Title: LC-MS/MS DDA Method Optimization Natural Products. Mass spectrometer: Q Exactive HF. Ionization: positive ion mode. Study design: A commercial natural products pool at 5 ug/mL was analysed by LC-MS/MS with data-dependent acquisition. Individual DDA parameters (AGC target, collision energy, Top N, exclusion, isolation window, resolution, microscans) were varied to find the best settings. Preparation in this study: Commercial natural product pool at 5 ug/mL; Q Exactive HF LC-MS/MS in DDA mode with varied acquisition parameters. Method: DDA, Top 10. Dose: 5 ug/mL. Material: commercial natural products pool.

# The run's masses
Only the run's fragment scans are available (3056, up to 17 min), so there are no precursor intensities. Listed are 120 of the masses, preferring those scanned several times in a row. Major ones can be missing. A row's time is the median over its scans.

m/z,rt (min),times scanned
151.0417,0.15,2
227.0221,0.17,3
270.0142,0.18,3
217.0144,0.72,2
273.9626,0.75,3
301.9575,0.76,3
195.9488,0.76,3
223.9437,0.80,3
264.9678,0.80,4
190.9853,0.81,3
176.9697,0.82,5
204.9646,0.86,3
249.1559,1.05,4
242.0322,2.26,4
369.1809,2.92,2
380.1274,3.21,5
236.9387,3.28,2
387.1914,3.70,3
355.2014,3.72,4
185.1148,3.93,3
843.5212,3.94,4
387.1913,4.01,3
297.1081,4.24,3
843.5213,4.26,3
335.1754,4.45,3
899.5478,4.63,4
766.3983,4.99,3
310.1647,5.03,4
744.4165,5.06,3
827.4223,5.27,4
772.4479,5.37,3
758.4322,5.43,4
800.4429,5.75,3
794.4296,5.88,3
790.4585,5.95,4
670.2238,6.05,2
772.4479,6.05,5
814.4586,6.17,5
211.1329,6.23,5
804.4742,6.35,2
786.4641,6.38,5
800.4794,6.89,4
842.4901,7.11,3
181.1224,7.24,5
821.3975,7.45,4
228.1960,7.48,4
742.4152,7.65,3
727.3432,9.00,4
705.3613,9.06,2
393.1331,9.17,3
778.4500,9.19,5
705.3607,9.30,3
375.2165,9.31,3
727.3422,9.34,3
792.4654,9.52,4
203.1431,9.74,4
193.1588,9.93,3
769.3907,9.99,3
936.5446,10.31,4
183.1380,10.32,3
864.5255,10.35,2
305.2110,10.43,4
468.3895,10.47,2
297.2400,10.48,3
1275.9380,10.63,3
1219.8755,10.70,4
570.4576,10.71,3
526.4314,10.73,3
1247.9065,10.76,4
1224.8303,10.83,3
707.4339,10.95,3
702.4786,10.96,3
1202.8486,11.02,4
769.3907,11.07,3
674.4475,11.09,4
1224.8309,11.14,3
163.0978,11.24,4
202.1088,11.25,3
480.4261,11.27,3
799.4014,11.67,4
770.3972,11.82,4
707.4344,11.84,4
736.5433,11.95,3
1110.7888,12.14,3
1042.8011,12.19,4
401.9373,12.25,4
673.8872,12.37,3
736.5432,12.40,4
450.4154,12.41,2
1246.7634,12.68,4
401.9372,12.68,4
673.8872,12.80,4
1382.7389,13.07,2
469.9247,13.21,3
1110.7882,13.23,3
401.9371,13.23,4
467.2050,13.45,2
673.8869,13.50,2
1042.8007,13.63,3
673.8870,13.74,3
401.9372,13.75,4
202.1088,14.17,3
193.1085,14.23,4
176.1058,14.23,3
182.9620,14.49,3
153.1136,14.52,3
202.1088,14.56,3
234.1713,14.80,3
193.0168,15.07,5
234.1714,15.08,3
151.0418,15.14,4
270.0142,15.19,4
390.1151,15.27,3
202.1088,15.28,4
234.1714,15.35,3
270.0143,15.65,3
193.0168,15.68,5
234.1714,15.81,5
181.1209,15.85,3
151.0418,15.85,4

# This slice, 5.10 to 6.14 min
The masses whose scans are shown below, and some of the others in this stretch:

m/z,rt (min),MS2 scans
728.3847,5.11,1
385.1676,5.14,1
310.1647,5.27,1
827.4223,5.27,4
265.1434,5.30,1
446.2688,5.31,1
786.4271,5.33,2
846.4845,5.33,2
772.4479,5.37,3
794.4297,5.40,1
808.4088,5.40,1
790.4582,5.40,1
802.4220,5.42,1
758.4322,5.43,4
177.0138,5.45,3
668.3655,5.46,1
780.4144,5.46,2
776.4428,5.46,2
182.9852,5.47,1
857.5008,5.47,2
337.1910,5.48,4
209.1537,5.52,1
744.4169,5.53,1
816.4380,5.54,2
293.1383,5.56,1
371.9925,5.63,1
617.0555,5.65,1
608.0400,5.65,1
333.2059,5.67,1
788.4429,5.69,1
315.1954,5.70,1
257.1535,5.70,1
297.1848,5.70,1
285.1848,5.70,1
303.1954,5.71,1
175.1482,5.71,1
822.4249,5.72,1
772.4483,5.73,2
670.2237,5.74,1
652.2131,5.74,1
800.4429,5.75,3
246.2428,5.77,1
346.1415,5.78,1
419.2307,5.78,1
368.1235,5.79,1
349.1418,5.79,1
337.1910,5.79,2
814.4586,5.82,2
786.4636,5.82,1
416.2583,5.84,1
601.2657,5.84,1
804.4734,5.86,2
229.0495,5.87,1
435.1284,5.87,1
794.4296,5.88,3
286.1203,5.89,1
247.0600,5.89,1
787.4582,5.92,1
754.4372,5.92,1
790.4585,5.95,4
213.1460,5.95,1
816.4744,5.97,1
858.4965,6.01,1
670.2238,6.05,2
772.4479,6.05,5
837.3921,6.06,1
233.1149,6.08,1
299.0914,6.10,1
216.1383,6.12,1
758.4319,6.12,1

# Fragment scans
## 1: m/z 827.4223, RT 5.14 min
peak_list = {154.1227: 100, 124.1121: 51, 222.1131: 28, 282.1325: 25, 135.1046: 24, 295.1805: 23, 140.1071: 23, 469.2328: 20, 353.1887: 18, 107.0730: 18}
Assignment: Ion C46H59N4O10+, likely [M+H]+ of C46H58N4O10; structure open.
Possible structures for C46H58N4O10 [M+H]+ (probability):
  CCC1(O)CC2CN(CCc3c([nH]c4ccccc34)C(C(=O)OC)(c3cc4c(cc3OC)N(C)C3C(O)(C(=O)OC)C(OC(C)=O)C5(CC)C=CC[N+]6([O-])CCC43C56)C2)C1: 0.10
  CCC1(O)CC2CC(C(=O)OC)(c3cc4c(cc3OC)N(C)C3C(O)(C(=O)OC)C(OC(C)=O)C5(CC)C=CCN6CCC43C65)c3[nH]c4ccccc4c3CC[N+]([O-])(C2)C1: 0.07
  CCC1(O)CC2CN(CCc3c([nH]c4ccccc34)C(C(=O)OC)(c3cc4c(cc3OC)N(C)C3C(O)(C(=O)OC)C(OC(=O)CO)C5(CC)C=CCN6CCC43C65)C2)C1: 0.07
  none of these: 0.76
Annotated peaks:
  107.0730 = C7H9N+•
  124.1121 = C8H14N+
  135.1046 = C9H13N+•
  140.1071 = C8H14NO+
  154.1227 = C9H16NO+
  222.1131 = C12H16NO3+
  282.1325 = C12H18N4O4+•
  295.1805 = C19H23N2O+
  353.1887 = C24H23N3+•
  469.2328 = C26H33N2O6+

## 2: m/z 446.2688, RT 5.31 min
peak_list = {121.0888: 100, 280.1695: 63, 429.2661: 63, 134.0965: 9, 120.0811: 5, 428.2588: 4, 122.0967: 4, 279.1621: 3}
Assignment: Tentatively CN(C)c1ccc(C2CC3(C)C(CCC3(O)C#CCO)C3CCC4=CC(=O)CCC4=C23)cc1 or a related isomer (C29H35NO3, [M+H]+).
Possible structures for C29H35NO3 [M+H]+ (probability):
  CN(C)c1ccc(C2CC3(C)C(CCC3(O)C#CCO)C3CCC4=CC(=O)CCC4=C23)cc1: 0.16
  CC#CC1(O)CCC2C3CCC4=CC(=O)CCC4=C3C(c3ccc([N+](C)(C)[O-])cc3)CC21C: 0.13
  CC#CC1(O)CCC2C3CCC4=CC(=O)CCC4=C3C(c3ccc(N(C)C)cc3)OCC21C: 0.05
  CC#CC1(O)OCCC2C3CCC4=CC(=O)CCC4=C3C(c3ccc(N(C)C)cc3)CC21C: 0.03
  CN(C)c1ccc(C2CC3(C)C(CCC34CCC(=O)O4)C3CCC4=CC(=O)CCC4=C23)cc1: 0.03
  none of these: 0.60
Annotated peaks:
  120.0811 = C8H10N+
  121.0888 = C8H11N+•
  134.0965 = C9H12N+
  280.1695 = C19H22NO+ (C10H14O2 lost)
  429.2661 = C29H35NO2+•

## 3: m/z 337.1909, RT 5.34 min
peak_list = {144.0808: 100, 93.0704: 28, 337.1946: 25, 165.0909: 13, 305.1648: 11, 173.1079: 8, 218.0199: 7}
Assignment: Level 2: Catharanthine | C21H24N2O2 | [M+H]+ | CCC1=CC2CN3CCc4c([nH]c5ccccc45)C(C(=O)OC)(C2)C13.
Annotated peaks:
  93.0704 = C7H9+
  144.0808 = C10H10N+ (C11H15NO2 lost)
  165.0909 = C10H13O2+ (C11H12N2 lost)
  173.1079 = C11H13N2+ (C10H12O2 lost)
  337.1946 = precursor

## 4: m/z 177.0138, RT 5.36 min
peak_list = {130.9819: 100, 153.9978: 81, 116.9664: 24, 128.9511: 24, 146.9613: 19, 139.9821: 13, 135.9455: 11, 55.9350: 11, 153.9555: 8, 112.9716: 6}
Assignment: Reads as inorganic or metal-containing ion.

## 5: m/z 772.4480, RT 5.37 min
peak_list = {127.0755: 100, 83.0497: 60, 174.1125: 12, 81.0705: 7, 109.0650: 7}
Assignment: The ion is C39H66NO14+.
Annotated peaks:
  81.0705 = C6H9+
  83.0497 = C5H7O+
  109.0650 = C7H9O+
  127.0755 = C7H11O2+
  174.1125 = C8H16NO3+

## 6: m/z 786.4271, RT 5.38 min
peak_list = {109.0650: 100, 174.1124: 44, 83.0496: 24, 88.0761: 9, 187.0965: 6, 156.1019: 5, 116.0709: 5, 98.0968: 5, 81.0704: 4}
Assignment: Ion C39H64NO15+, likely [M+H]+ of C39H63NO15; structure open.
Annotated peaks:
  83.0496 = C5H7O+
  88.0761 = C4H10NO+
  98.0968 = C6H12N+
  109.0650 = C7H9O+
  116.0709 = C5H10NO2+
  156.1019 = C8H14NO2+
  174.1124 = C8H16NO3+
  187.0965 = C9H15O4+

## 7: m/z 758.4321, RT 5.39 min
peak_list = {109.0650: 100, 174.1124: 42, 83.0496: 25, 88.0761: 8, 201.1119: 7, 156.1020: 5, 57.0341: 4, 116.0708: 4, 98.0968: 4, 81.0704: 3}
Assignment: [M+H]+ of C38H63NO14; best candidate, uncertain: Leucomycin A7, CCC(=O)OC1C(C)OC(OC2C(C)OC(OC3C(CC=O)CC(C)C(O)C=CC=CCC(C)OC(=O)CC(O)C3OC)C(O)C2N(C)C)CC1(C)O.
Possible structures for C38H63NO14 [M+H]+ (probability):
  Leucomycin A7, CCC(=O)OC1C(C)OC(OC2C(C)OC(OC3C(CC=O)CC(C)C(O)C=CC=CCC(C)OC(=O)CC(O)C3OC)C(O)C2N(C)C)CC1(C)O: 0.69
  none of these: 0.31
Annotated peaks:
  57.0341 = C3H5O+
  83.0496 = C5H7O+
  88.0761 = C4H10NO+
  109.0650 = C7H9O+
  156.1020 = C8H14NO2+
  174.1124 = C8H16NO3+
  201.1119 = C10H17O4+

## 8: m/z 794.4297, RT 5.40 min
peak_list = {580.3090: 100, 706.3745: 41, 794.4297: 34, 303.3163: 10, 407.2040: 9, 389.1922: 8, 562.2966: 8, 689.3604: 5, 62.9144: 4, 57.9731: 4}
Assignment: Ion C39H65NNaO14+, likely [M+Na]+ of C39H65NO14; structure open. Class: Organooxygen compounds.
Possible structures for C39H65NO14 [M+Na]+ (probability):
  CCCC(=O)OC1(C)CC(OC2C(C)OC(OC3C(CC=O)CC(C)C(O)C=CC=CCC(C)OC(=O)CC(O)C3OC)C(O)C2N(C)C)OC(C)C1O: 0.08
  Leucomycin A5, CCCC(=O)OC1C(C)OC(OC2C(C)OC(OC3C(CC=O)CC(C)C(O)C=CC=CCC(C)OC(=O)CC(O)C3OC)C(O)C2N(C)C)CC1(C)O: 0.07
  none of these: 0.85
Annotated peaks:
  407.2040 = C20H32NaO7+
  580.3090 = C28H47NNaO10+
  794.4297 = precursor

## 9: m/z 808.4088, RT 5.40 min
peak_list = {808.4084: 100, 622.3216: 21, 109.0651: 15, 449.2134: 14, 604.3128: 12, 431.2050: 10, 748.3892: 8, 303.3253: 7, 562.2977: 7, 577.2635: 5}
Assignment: Appears at about the same time as scan 6, and the two masses fit one molecule, C39H63NO15, as [M+H]+ there and [M+Na]+ here. Tentatively Leucomycin A8, COC1C(OC(C)=O)CC(=O)OC(C)CC=CC=CC(O)C(C)CC(CC=O)C1OC1OC(C)C(OC2CC(C)(O)C(OC(C)=O)C(C)O2)C(N(C)C)C1O or a related isomer (C39H63NO15, [M+Na]+).
Possible structures for C39H63NO15 [M+Na]+ (probability):
  Leucomycin A8, COC1C(OC(C)=O)CC(=O)OC(C)CC=CC=CC(O)C(C)CC(CC=O)C1OC1OC(C)C(OC2CC(C)(O)C(OC(C)=O)C(C)O2)C(N(C)C)C1O: 0.25
  COC1C(O)CC(=O)OC(C)CC=CC=CC(OC(C)=O)C(C)CC(CC=O)C1OC1OC(C)C(OC2CC(C)(O)C(OC(C)=O)C(C)O2)C(N(C)C)C1O: 0.15
  COC1C(OC(C)=O)CC(=O)OC(C)CC=CC=CC(O)C(C)CC(CC=O)C1OC1OC(C)C(OC2CC(C)(OC(C)=O)C(O)C(C)O2)C(N(C)C)C1O: 0.12
  none of these: 0.48
Annotated peaks:
  109.0651 = C7H9O+
  431.2050 = C22H32NaO7+
  562.2977 = C28H45NNaO9+
  604.3128 = C32H46NO10+
  748.3892 = C37H59NNaO13+ (C2H4O2 lost)
  808.4084 = precursor

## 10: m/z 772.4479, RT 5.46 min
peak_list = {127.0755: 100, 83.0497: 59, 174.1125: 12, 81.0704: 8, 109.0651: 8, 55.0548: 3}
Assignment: Appears at about the same time as scan 8, and the two masses fit one molecule, C39H65NO14, as [M+Na]+ there and [M+H]+ here. The ion is then C39H66NO14+.
Annotated peaks:
  81.0704 = C6H9+
  83.0497 = C5H7O+
  109.0651 = C7H9O+
  127.0755 = C7H11O2+
  174.1125 = C8H16NO3+

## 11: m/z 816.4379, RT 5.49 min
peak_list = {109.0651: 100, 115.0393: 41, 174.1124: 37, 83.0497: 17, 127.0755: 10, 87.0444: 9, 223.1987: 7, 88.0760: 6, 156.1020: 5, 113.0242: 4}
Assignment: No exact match. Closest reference: a known compound, COC1C(O)CC(=O)OC(C)C=CC=CCC(=O)C(C)CC(CC=O)C1OC1OC(C)C(OC2CC(C)(O)C(OC(=O)CC(C)C)C(C)O2)C(N(C)C)C1O ([M+H]+ 784.4478), shifted by +31.9898 (+O2). Ion C40H66NO16+, neutral C40H65NO16. Most simply two more oxygens, position undetermined. The link is tentative.
Annotated peaks:
  83.0497 = C5H7O+
  87.0444 = C4H7O2+
  88.0760 = C4H10NO+
  109.0651 = C7H9O+
  113.0242 = C5H5O3+
  115.0393 = C5H7O3+
  127.0755 = C7H11O2+
  156.1020 = C8H14NO2+
  174.1124 = C8H16NO3+

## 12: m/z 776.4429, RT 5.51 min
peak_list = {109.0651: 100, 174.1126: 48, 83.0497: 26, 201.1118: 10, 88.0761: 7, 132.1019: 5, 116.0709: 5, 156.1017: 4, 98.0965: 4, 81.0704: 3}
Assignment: The ion is C38H66NO15+.
Annotated peaks:
  83.0497 = C5H7O+
  88.0761 = C4H10NO+
  98.0965 = C6H12N+
  109.0651 = C7H9O+
  116.0709 = C5H10NO2+
  132.1019 = C6H14NO2+
  156.1017 = C8H14NO2+
  174.1126 = C8H16NO3+
  201.1118 = C10H17O4+

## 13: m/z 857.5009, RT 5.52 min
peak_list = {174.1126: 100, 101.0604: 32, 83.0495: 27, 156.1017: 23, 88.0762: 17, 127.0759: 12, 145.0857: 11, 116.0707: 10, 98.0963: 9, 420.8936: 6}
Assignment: The ion is C43H73N2O15+.
Annotated peaks:
  83.0495 = C5H7O+
  88.0762 = C4H10NO+
  98.0963 = C6H12N+
  101.0604 = C5H9O2+
  116.0707 = C5H10NO2+
  127.0759 = C7H11O2+
  145.0857 = C7H13O3+
  156.1017 = C8H14NO2+
  174.1126 = C8H16NO3+

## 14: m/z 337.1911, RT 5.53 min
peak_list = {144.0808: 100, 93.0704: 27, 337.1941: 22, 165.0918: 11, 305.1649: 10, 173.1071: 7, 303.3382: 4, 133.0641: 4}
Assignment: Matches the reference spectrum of Catharanthine. Formula C21H24N2O2, ion [M+H]+, structure CCC1=CC2CN3CCc4c([nH]c5ccccc45)C(C(=O)OC)(C2)C13. Compound class: Ibogan-type alkaloids.
Annotated peaks:
  93.0704 = C7H9+
  133.0641 = C9H9O+
  144.0808 = C10H10N+ (C11H15NO2 lost)
  165.0918 = C10H13O2+ (C11H12N2 lost)
  173.1071 = C11H13N2+ (C10H12O2 lost)
  305.1649 = C20H21N2O+ (CH4O lost)
  337.1941 = precursor

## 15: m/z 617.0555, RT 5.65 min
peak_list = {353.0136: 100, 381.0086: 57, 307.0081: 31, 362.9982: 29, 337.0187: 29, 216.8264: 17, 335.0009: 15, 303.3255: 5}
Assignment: Ranked ion formulas (unconfirmed): C16H22N2NaO22+ 0.12. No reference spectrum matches.

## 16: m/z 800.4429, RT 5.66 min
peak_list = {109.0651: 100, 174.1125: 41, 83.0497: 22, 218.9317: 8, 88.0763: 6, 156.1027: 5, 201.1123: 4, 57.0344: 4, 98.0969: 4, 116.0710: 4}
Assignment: The ion is C40H66NO15+.
Annotated peaks:
  83.0497 = C5H7O+
  88.0763 = C4H10NO+
  109.0651 = C7H9O+
  156.1027 = C8H14NO2+
  174.1125 = C8H16NO3+
  201.1123 = C10H17O4+

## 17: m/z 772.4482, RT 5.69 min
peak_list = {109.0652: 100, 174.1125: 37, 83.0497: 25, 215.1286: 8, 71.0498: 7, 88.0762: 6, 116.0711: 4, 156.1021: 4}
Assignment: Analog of Turimycin H-5 (COC1C(O)CC(=O)OC(C)CC=CC=CC(O)C(C)CC(CC=O)C1OC1OC(C)C(OC2CC(C)(O)C(OC(=O)CC(C)C)C(C)O2)C(N(C)C)C1O); mass difference -14.0157, -CH2. Likely C39H65NO14, observed as [M+H]+. Probably one CH2 fewer (demethylated form or lower homolog); the site is not known.
Annotated peaks:
  71.0498 = C4H7O+
  83.0497 = C5H7O+
  88.0762 = C4H10NO+
  109.0652 = C7H9O+
  116.0711 = C5H10NO2+
  156.1021 = C8H14NO2+
  174.1125 = C8H16NO3+
  215.1286 = C11H19O4+

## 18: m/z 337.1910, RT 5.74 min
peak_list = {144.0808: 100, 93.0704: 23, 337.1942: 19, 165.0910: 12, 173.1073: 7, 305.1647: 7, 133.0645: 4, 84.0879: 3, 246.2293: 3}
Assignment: C21H24N2O2, seen as [M+H]+. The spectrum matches Catharanthine, CCC1=CC2CN3CCc4c([nH]c5ccccc45)C(C(=O)OC)(C2)C13 (MSI level 2).
Annotated peaks:
  93.0704 = C7H9+
  133.0645 = C9H9O+
  144.0808 = C10H10N+ (C11H15NO2 lost)
  165.0910 = C10H13O2+ (C11H12N2 lost)
  173.1073 = C11H13N2+ (C10H12O2 lost)
  337.1942 = precursor

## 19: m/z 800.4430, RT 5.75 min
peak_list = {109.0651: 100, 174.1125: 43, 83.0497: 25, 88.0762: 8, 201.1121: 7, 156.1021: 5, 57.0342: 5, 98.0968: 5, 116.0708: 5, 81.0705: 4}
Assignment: The ion is C40H66NO15+.
Annotated peaks:
  57.0342 = C3H5O+
  83.0497 = C5H7O+
  88.0762 = C4H10NO+
  98.0968 = C6H12N+
  109.0651 = C7H9O+
  116.0708 = C5H10NO2+
  156.1021 = C8H14NO2+
  174.1125 = C8H16NO3+
  201.1121 = C10H17O4+

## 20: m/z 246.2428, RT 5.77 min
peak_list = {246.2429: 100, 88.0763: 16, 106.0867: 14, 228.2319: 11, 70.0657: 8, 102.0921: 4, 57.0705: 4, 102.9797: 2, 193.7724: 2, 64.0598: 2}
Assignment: The ion is C14H32NO2+.
Annotated peaks:
  57.0705 = C4H9+ (C10H23NO2 lost)
  228.2319 = C14H30NO+ (H2O lost)
  246.2429 = precursor

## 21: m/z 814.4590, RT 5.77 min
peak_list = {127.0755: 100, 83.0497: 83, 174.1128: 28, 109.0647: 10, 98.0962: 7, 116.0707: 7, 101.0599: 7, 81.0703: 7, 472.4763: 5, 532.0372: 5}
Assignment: Putatively midecamycin (C41H67NO15, [M+H]+): CCC(=O)OC1CC(=O)OC(C)CC=CC=CC(O)C(C)CC(CC=O)C(OC2OC(C)C(OC3CC(C)(O)C(OC(=O)CC)C(C)O3)C(N(C)C)C2O)C1OC. Class: Organic oxygen compounds > Organooxygen compounds.
Annotated peaks:
  81.0703 = C6H9+
  83.0497 = C5H7O+
  98.0962 = C6H12N+
  109.0647 = C7H9O+
  127.0755 = C7H11O2+
  174.1128 = C8H16NO3+

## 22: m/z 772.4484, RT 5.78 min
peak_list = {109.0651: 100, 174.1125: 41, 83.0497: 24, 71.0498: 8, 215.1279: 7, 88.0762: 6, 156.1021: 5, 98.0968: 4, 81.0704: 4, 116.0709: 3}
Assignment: Level 3: related to the [M+H]+ ion of Turimycin H-5, COC1C(O)CC(=O)OC(C)CC=CC=CC(O)C(C)CC(CC=O)C1OC1OC(C)C(OC2CC(C)(O)C(OC(=O)CC(C)C)C(C)O2)C(N(C)C)C1O, with -CH2 (-14.0157 Da). So [M+H]+ of C39H65NO14. Reads as one CH2 fewer (demethylated form or lower homolog).
Annotated peaks:
  71.0498 = C4H7O+
  81.0704 = C6H9+
  83.0497 = C5H7O+
  88.0762 = C4H10NO+
  98.0968 = C6H12N+
  109.0651 = C7H9O+
  116.0709 = C5H10NO2+
  156.1021 = C8H14NO2+
  174.1125 = C8H16NO3+
  215.1279 = C11H19O4+

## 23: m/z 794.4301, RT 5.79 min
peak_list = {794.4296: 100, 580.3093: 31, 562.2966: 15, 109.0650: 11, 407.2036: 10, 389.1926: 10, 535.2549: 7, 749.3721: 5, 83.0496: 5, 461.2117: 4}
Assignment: Ion C39H65NNaO14+, likely [M+Na]+ of C39H65NO14; structure open. Class: Organooxygen compounds.
Possible structures for C39H65NO14 [M+Na]+ (probability):
  Leucomycin A5, CCCC(=O)OC1C(C)OC(OC2C(C)OC(OC3C(CC=O)CC(C)C(O)C=CC=CCC(C)OC(=O)CC(O)C3OC)C(O)C2N(C)C)CC1(C)O: 0.47
  CCCC(=O)OC1(C)CC(OC2C(C)OC(OC3C(CC=O)CC(C)C(O)C=CC=CCC(C)OC(=O)CC(O)C3OC)C(O)C2N(C)C)OC(C)C1O: 0.03
  COC1C(O)CC(=O)OC(C)CC=CC=CC(O)C(C)CC(CC=O)C1OC1OC(C)C(OC2CC(C)(O)C(OC(=O)C(C)C)C(C)O2)C(N(C)C)C1O (in silico): 0.03
  none of these: 0.47
Annotated peaks:
  83.0496 = C5H7O+
  109.0650 = C7H9O+
  407.2036 = C20H32NaO7+
  535.2549 = C28H39O10+
  580.3093 = C28H47NNaO10+
  749.3721 = C37H58NaO14+ (C2H7N lost)
  794.4296 = precursor

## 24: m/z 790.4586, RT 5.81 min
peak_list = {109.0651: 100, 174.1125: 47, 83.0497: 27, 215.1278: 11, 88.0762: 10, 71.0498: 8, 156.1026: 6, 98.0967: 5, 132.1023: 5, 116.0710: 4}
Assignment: The ion is C39H68NO15+. Class: Fatty Acyls.
Annotated peaks:
  71.0498 = C4H7O+
  83.0497 = C5H7O+
  88.0762 = C4H10NO+
  98.0967 = C6H12N+
  109.0651 = C7H9O+
  132.1023 = C6H14NO2+
  156.1026 = C8H14NO2+
  174.1125 = C8H16NO3+
  215.1278 = C11H19O4+

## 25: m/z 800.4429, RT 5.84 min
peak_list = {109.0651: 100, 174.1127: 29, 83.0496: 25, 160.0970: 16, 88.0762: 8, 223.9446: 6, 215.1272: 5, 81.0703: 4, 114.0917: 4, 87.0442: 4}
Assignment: The ion is C40H66NO15+. Class: Carboxylic acids and derivatives.
Annotated peaks:
  81.0703 = C6H9+
  83.0496 = C5H7O+
  88.0762 = C4H10NO+
  109.0651 = C7H9O+
  114.0917 = C6H12NO+
  160.0970 = C7H14NO3+
  174.1127 = C8H16NO3+
  215.1272 = C11H19O4+

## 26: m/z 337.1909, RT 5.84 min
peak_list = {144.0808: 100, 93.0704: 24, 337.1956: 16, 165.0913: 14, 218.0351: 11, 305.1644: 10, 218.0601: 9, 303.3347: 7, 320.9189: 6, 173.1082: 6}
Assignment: The ion is C21H25N2O2+. Class: Ibogan-type alkaloids.
Annotated peaks:
  93.0704 = C7H9+
  144.0808 = C10H10N+ (C11H15NO2 lost)
  165.0913 = C10H13O2+ (C11H12N2 lost)
  173.1082 = C11H13N2+ (C10H12O2 lost)
  305.1644 = C20H21N2O+ (CH4O lost)

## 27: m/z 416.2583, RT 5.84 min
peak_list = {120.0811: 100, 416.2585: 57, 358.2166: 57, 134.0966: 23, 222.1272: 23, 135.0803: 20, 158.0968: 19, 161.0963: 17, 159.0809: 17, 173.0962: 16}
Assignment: The ion is C28H34NO2+. Class: Steroids and steroid derivatives.
Annotated peaks:
  120.0811 = C8H10N+
  134.0966 = C9H12N+
  135.0803 = C9H11O+
  158.0968 = C11H12N+
  159.0809 = C11H11O+
  161.0963 = C11H13O+
  173.0962 = C12H13O+
  222.1272 = C16H16N+ (C12H18O2 lost)
  358.2166 = C25H28NO+ (C3H6O lost)
  416.2585 = precursor

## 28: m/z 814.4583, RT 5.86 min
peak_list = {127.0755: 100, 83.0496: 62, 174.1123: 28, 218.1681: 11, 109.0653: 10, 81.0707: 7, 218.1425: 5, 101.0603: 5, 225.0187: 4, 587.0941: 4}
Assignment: [M+H]+, C41H67NO15, CCC(=O)OC1CC(=O)OC(C)CC=CC=CC(O)C(C)CC(CC=O)C(OC2OC(C)C(OC3CC(C)(O)C(OC(=O)CC)C(C)O3)C(N(C)C)C2O)C1OC, midecamycin [level 2]. Compound class: Organic oxygen compounds / Organooxygen compounds.
Annotated peaks:
  81.0707 = C6H9+
  83.0496 = C5H7O+
  109.0653 = C7H9O+
  127.0755 = C7H11O2+
  174.1123 = C8H16NO3+

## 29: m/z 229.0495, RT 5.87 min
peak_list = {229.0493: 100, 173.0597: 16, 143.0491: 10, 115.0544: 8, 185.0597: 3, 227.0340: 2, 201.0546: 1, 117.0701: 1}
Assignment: The ion is C13H9O4+.
Annotated peaks:
  115.0544 = C9H7+ (C4H2O4 lost)
  143.0491 = C10H7O+ (C3H2O3 lost)
  173.0597 = C11H9O2+ (C2O2 lost)
  185.0597 = C12H9O2+ (CO2 lost)
  201.0546 = C12H9O3+ (CO lost)
  229.0493 = precursor

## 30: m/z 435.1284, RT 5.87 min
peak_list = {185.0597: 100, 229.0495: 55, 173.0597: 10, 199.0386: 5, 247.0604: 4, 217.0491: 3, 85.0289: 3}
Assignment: The ion is C21H23O10+.
Annotated peaks:
  173.0597 = C11H9O2+
  185.0597 = C12H9O2+
  199.0386 = C12H7O3+
  229.0495 = C13H9O4+

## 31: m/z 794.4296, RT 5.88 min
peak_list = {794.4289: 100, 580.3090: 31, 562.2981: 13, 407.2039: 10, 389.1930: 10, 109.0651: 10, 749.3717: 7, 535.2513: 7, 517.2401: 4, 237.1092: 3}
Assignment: Ion C39H65NNaO14+, likely [M+Na]+ of C39H65NO14; structure open. Class: Organooxygen compounds.
Possible structures for C39H65NO14 [M+Na]+ (probability):
  Leucomycin A5, CCCC(=O)OC1C(C)OC(OC2C(C)OC(OC3C(CC=O)CC(C)C(O)C=CC=CCC(C)OC(=O)CC(O)C3OC)C(O)C2N(C)C)CC1(C)O: 0.47
  CCCC(=O)OC1(C)CC(OC2C(C)OC(OC3C(CC=O)CC(C)C(O)C=CC=CCC(C)OC(=O)CC(O)C3OC)C(O)C2N(C)C)OC(C)C1O: 0.03
  COC1C(O)CC(=O)OC(C)CC=CC=CC(O)C(C)CC(CC=O)C1OC1OC(C)C(OC2CC(C)(O)C(OC(=O)C(C)C)C(C)O2)C(N(C)C)C1O (in silico): 0.03
  none of these: 0.47
Annotated peaks:
  109.0651 = C7H9O+
  237.1092 = C11H18NaO4+
  389.1930 = C20H30NaO6+
  407.2039 = C20H32NaO7+
  517.2401 = C26H38NaO9+
  535.2513 = C26H40NaO10+
  562.2981 = C28H45NNaO9+
  580.3090 = C28H47NNaO10+
  749.3717 = C37H58NaO14+ (C2H7N lost)
  794.4289 = precursor

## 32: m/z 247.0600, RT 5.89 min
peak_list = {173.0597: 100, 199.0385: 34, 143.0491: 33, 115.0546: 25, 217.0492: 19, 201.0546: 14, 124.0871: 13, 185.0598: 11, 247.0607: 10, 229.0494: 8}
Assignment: Ion C13H11O5+, likely [M+H]+ of C13H10O5; structure open.
Possible structures for C13H10O5 [M+H]+ (probability):
  O=C1OCC2C(=O)c3cc4c(cc3CC12)OCO4: 0.41
  O=C1OCC2C3OC(c4cc5c(cc43)OCO5)C12: 0.14
  O=C1OCCC12Cc1cc3c(cc1C2=O)OCO3: 0.03
  none of these: 0.42
Annotated peaks:
  115.0546 = C9H7+ (C4H4O5 lost)
  143.0491 = C10H7O+ (C3H4O4 lost)
  173.0597 = C11H9O2+ (C2H2O3 lost)
  185.0598 = C12H9O2+ (CH2O3 lost)
  199.0385 = C12H7O3+ (CH4O2 lost)
  201.0546 = C12H9O3+ (CH2O2 lost)
  217.0492 = C12H9O4+ (CH2O lost)
  229.0494 = C13H9O4+ (H2O lost)
  247.0607 = precursor

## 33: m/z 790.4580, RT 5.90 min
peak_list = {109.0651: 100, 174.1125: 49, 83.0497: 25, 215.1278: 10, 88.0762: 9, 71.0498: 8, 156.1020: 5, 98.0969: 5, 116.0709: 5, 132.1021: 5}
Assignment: The ion is C39H68NO15+. Class: Fatty Acyls.
Annotated peaks:
  71.0498 = C4H7O+
  83.0497 = C5H7O+
  88.0762 = C4H10NO+
  98.0969 = C6H12N+
  109.0651 = C7H9O+
  116.0709 = C5H10NO2+
  132.1021 = C6H14NO2+
  156.1020 = C8H14NO2+
  174.1125 = C8H16NO3+
  215.1278 = C11H19O4+

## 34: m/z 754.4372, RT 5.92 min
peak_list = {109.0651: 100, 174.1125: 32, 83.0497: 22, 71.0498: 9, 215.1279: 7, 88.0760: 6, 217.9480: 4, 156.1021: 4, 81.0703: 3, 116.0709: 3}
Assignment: Appears at about the same time as scan 23, and together they fit one molecule, C39H65NO14, as [M+Na]+ there and [M+H-H2O]+ here. The ion is then C39H64NO13+.
Annotated peaks:
  71.0498 = C4H7O+
  83.0497 = C5H7O+
  88.0760 = C4H10NO+
  109.0651 = C7H9O+
  174.1125 = C8H16NO3+
  215.1279 = C11H19O4+

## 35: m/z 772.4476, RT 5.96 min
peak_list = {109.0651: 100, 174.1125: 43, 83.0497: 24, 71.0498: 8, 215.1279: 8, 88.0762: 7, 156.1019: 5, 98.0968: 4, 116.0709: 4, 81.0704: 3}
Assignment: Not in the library, but it fragments like Turimycin H-5 (COC1C(O)CC(=O)OC(C)CC=CC=CC(O)C(C)CC(CC=O)C1OC1OC(C)C(OC2CC(C)(O)C(OC(=O)CC(C)C)C(C)O2)C(N(C)C)C1O) offset by -14.0157 = -CH2. Ion C39H66NO14+, neutral C39H65NO14. Likely change: one CH2 fewer (demethylated form or lower homolog).
Annotated peaks:
  71.0498 = C4H7O+
  81.0704 = C6H9+
  83.0497 = C5H7O+
  88.0762 = C4H10NO+
  98.0968 = C6H12N+
  109.0651 = C7H9O+
  116.0709 = C5H10NO2+
  156.1019 = C8H14NO2+
  174.1125 = C8H16NO3+
  215.1279 = C11H19O4+

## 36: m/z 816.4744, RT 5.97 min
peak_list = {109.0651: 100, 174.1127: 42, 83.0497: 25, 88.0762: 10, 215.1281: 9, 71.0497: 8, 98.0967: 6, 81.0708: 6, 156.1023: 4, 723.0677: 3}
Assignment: Ion C41H70NO15+, likely [M+H]+ of C41H69NO15; structure open. Class: Carboxylic acids and derivatives.
Possible structures for C41H69NO15 [M+H]+ (probability):
  CCCC(=O)OC1C(C)OC(OC2C(C)OC(OC3C(CCO)CC(C)C(O)C=CC=CCC(C)OC(=O)CC(OC(C)=O)C3OC)C(O)C2N(C)C)CC1(C)O (in silico): 0.15
  none of these: 0.85
Annotated peaks:
  71.0497 = C4H7O+
  81.0708 = C6H9+
  83.0497 = C5H7O+
  88.0762 = C4H10NO+
  98.0967 = C6H12N+
  109.0651 = C7H9O+
  156.1023 = C8H14NO2+
  174.1127 = C8H16NO3+
  215.1281 = C11H19O4+

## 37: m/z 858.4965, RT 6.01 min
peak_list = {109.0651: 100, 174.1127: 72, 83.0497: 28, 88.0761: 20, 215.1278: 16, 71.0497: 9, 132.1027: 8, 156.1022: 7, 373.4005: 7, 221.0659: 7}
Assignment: By mass alone: 174.1127 C8H16NO3+, 156.1022 C8H14NO2+, 109.0651 C7H9O+, 88.0761 C4H10NO+, 83.0497 C5H7O+, 71.0497 C4H7O+. No formula scored well. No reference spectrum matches.

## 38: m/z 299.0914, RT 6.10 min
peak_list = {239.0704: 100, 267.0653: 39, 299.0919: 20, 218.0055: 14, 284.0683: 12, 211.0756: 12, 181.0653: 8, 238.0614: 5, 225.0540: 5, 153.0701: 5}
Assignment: Ion C17H15O5+, likely [M+H]+ of C17H14O5; structure open.
Annotated peaks:
  153.0701 = C12H9+ (C5H6O5 lost)
  181.0653 = C13H9O+ (C4H6O4 lost)
  211.0756 = C14H11O2+ (C3H4O3 lost)
  225.0540 = C14H9O3+ (C3H6O2 lost)
  239.0704 = C15H11O3+ (C2H4O2 lost)
  267.0653 = C16H11O4+ (CH4O lost)
  284.0683 = C16H12O5+•
  299.0919 = precursor

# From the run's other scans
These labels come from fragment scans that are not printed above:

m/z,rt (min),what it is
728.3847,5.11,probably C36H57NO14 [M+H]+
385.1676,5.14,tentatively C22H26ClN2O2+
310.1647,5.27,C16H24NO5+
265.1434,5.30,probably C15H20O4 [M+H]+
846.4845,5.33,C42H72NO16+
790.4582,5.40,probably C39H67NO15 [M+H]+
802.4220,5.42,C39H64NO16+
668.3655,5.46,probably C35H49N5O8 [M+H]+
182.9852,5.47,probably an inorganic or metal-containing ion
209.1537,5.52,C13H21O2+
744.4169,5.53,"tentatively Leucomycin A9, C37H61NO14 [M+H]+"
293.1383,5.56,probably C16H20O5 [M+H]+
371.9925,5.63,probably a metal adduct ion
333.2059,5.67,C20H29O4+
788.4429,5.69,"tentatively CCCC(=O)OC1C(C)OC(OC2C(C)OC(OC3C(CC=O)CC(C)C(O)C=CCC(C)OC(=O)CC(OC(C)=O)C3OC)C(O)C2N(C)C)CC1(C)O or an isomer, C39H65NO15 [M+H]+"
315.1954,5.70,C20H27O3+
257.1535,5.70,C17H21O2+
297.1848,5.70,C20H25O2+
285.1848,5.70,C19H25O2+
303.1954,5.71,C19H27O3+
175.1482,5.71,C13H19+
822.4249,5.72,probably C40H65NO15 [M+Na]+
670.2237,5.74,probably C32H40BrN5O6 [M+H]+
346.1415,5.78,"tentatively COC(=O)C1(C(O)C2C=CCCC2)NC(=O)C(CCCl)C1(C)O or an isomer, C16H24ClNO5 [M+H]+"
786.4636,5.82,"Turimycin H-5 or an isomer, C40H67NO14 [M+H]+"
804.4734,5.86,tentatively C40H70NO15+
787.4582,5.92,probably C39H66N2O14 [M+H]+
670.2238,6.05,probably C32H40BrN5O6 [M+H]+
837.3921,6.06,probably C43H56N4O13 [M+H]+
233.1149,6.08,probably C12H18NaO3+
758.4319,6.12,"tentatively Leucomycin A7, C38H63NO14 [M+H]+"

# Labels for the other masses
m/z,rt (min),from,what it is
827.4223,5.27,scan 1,probably C46H58N4O10 [M+H]+
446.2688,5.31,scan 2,"tentatively CN(C)c1ccc(C2CC3(C)C(CCC3(O)C#CCO)C3CCC4=CC(=O)CCC4=C23)cc1 or an isomer, C29H35NO3 [M+H]+"
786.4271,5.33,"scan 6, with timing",probably [M+H]+ of the molecule that gives 808.4088 (tentatively Leucomycin A8 or an isomer)
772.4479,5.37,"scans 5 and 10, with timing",probably [M+H]+ of the molecule that gives 794.4297 (C39H65NO14)
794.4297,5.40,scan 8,probably C39H65NO14 [M+Na]+
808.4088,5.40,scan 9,"tentatively Leucomycin A8 or an isomer, C39H63NO15 [M+Na]+"
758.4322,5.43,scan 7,"tentatively Leucomycin A7, C38H63NO14 [M+H]+"
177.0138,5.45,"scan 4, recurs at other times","probably an inorganic or metal-containing ion (perhaps background, or a peak's tail)"
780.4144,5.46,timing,probably [M+Na]+ of the molecule that gives 758.4322 (tentatively Leucomycin A7)
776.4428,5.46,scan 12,C38H66NO15+
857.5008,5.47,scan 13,C43H73N2O15+
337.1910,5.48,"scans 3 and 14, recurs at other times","putatively Catharanthine, C21H24N2O2 [M+H]+ (perhaps background, or a peak's tail)"
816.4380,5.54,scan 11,probably C40H65NO16 [M+H]+
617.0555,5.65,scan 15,no label
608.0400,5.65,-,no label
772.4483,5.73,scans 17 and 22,probably C39H65NO14 [M+H]+
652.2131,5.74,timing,probably [M+H-H2O]+ of the molecule that gives 670.2237 (C32H40BrN5O6)
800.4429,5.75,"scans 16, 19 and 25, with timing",probably [M+H]+ of the molecule that gives 822.4249 (C40H65NO15)
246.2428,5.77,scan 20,C14H32NO2+
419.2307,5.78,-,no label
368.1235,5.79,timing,probably [M+Na]+ of the molecule that gives 346.1415 (tentatively COC(=O)C1(C(O)C2C=CCCC2)NC(=O)C(CCCl)C1(C)O or an isomer)
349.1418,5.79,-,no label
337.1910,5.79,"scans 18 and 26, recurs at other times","putatively Catharanthine, C21H24N2O2 [M+H]+ (perhaps background, or a peak's tail)"
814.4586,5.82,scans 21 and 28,"putatively midecamycin, C41H67NO15 [M+H]+"
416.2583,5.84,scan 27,C28H34NO2+
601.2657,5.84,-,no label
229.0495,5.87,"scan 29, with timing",probably [M+H-H2O]+ of the molecule that gives 247.0600 (C13H10O5)
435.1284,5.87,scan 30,C21H23O10+
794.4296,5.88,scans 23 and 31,probably C39H65NO14 [M+Na]+
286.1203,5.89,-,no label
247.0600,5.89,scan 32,probably C13H10O5 [M+H]+
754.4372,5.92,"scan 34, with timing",probably [M+H-H2O]+ of the molecule that gives 794.4296 (C39H65NO14)
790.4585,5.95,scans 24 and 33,C39H68NO15+
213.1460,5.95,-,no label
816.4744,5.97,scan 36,probably C41H69NO15 [M+H]+
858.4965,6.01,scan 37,no label
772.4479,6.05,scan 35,C39H66NO14+
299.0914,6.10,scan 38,probably C17H14O5 [M+H]+
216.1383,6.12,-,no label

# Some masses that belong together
- At 5.40 min, 2 masses probably come from one molecule, C39H65NO14: 794.4297 [M+Na]+ and 772.4479 [M+H]+.
- At 5.40 min, 2 masses probably come from one molecule, tentatively Leucomycin A8 or an isomer (C39H63NO15): 808.4088 [M+Na]+ and 786.4271 [M+H]+.
- At 5.43 min, 2 masses probably come from one molecule, tentatively Leucomycin A7 (C38H63NO14): 758.4322 [M+H]+ and 780.4144 [M+Na]+.
- At 5.72 min, 2 masses probably come from one molecule, C40H65NO15: 822.4249 [M+Na]+ and 800.4429 [M+H]+.
- At 5.74 min, 2 masses probably come from one molecule, C32H40BrN5O6: 670.2237 [M+H]+ and 652.2131 [M+H-H2O]+.
- At 5.78 min, 2 masses probably come from one molecule, tentatively COC(=O)C1(C(O)C2C=CCCC2)NC(=O)C(CCCl)C1(C)O or an isomer (C16H24ClNO5): 346.1415 [M+H]+ and 368.1235 [M+Na]+.
- At 5.88 min, 2 masses probably come from one molecule, C39H65NO14: 794.4296 [M+Na]+ and 754.4372 [M+H-H2O]+.
- At 5.89 min, 2 masses probably come from one molecule, C13H10O5: 247.0600 [M+H]+ and 229.0495 [M+H-H2O]+.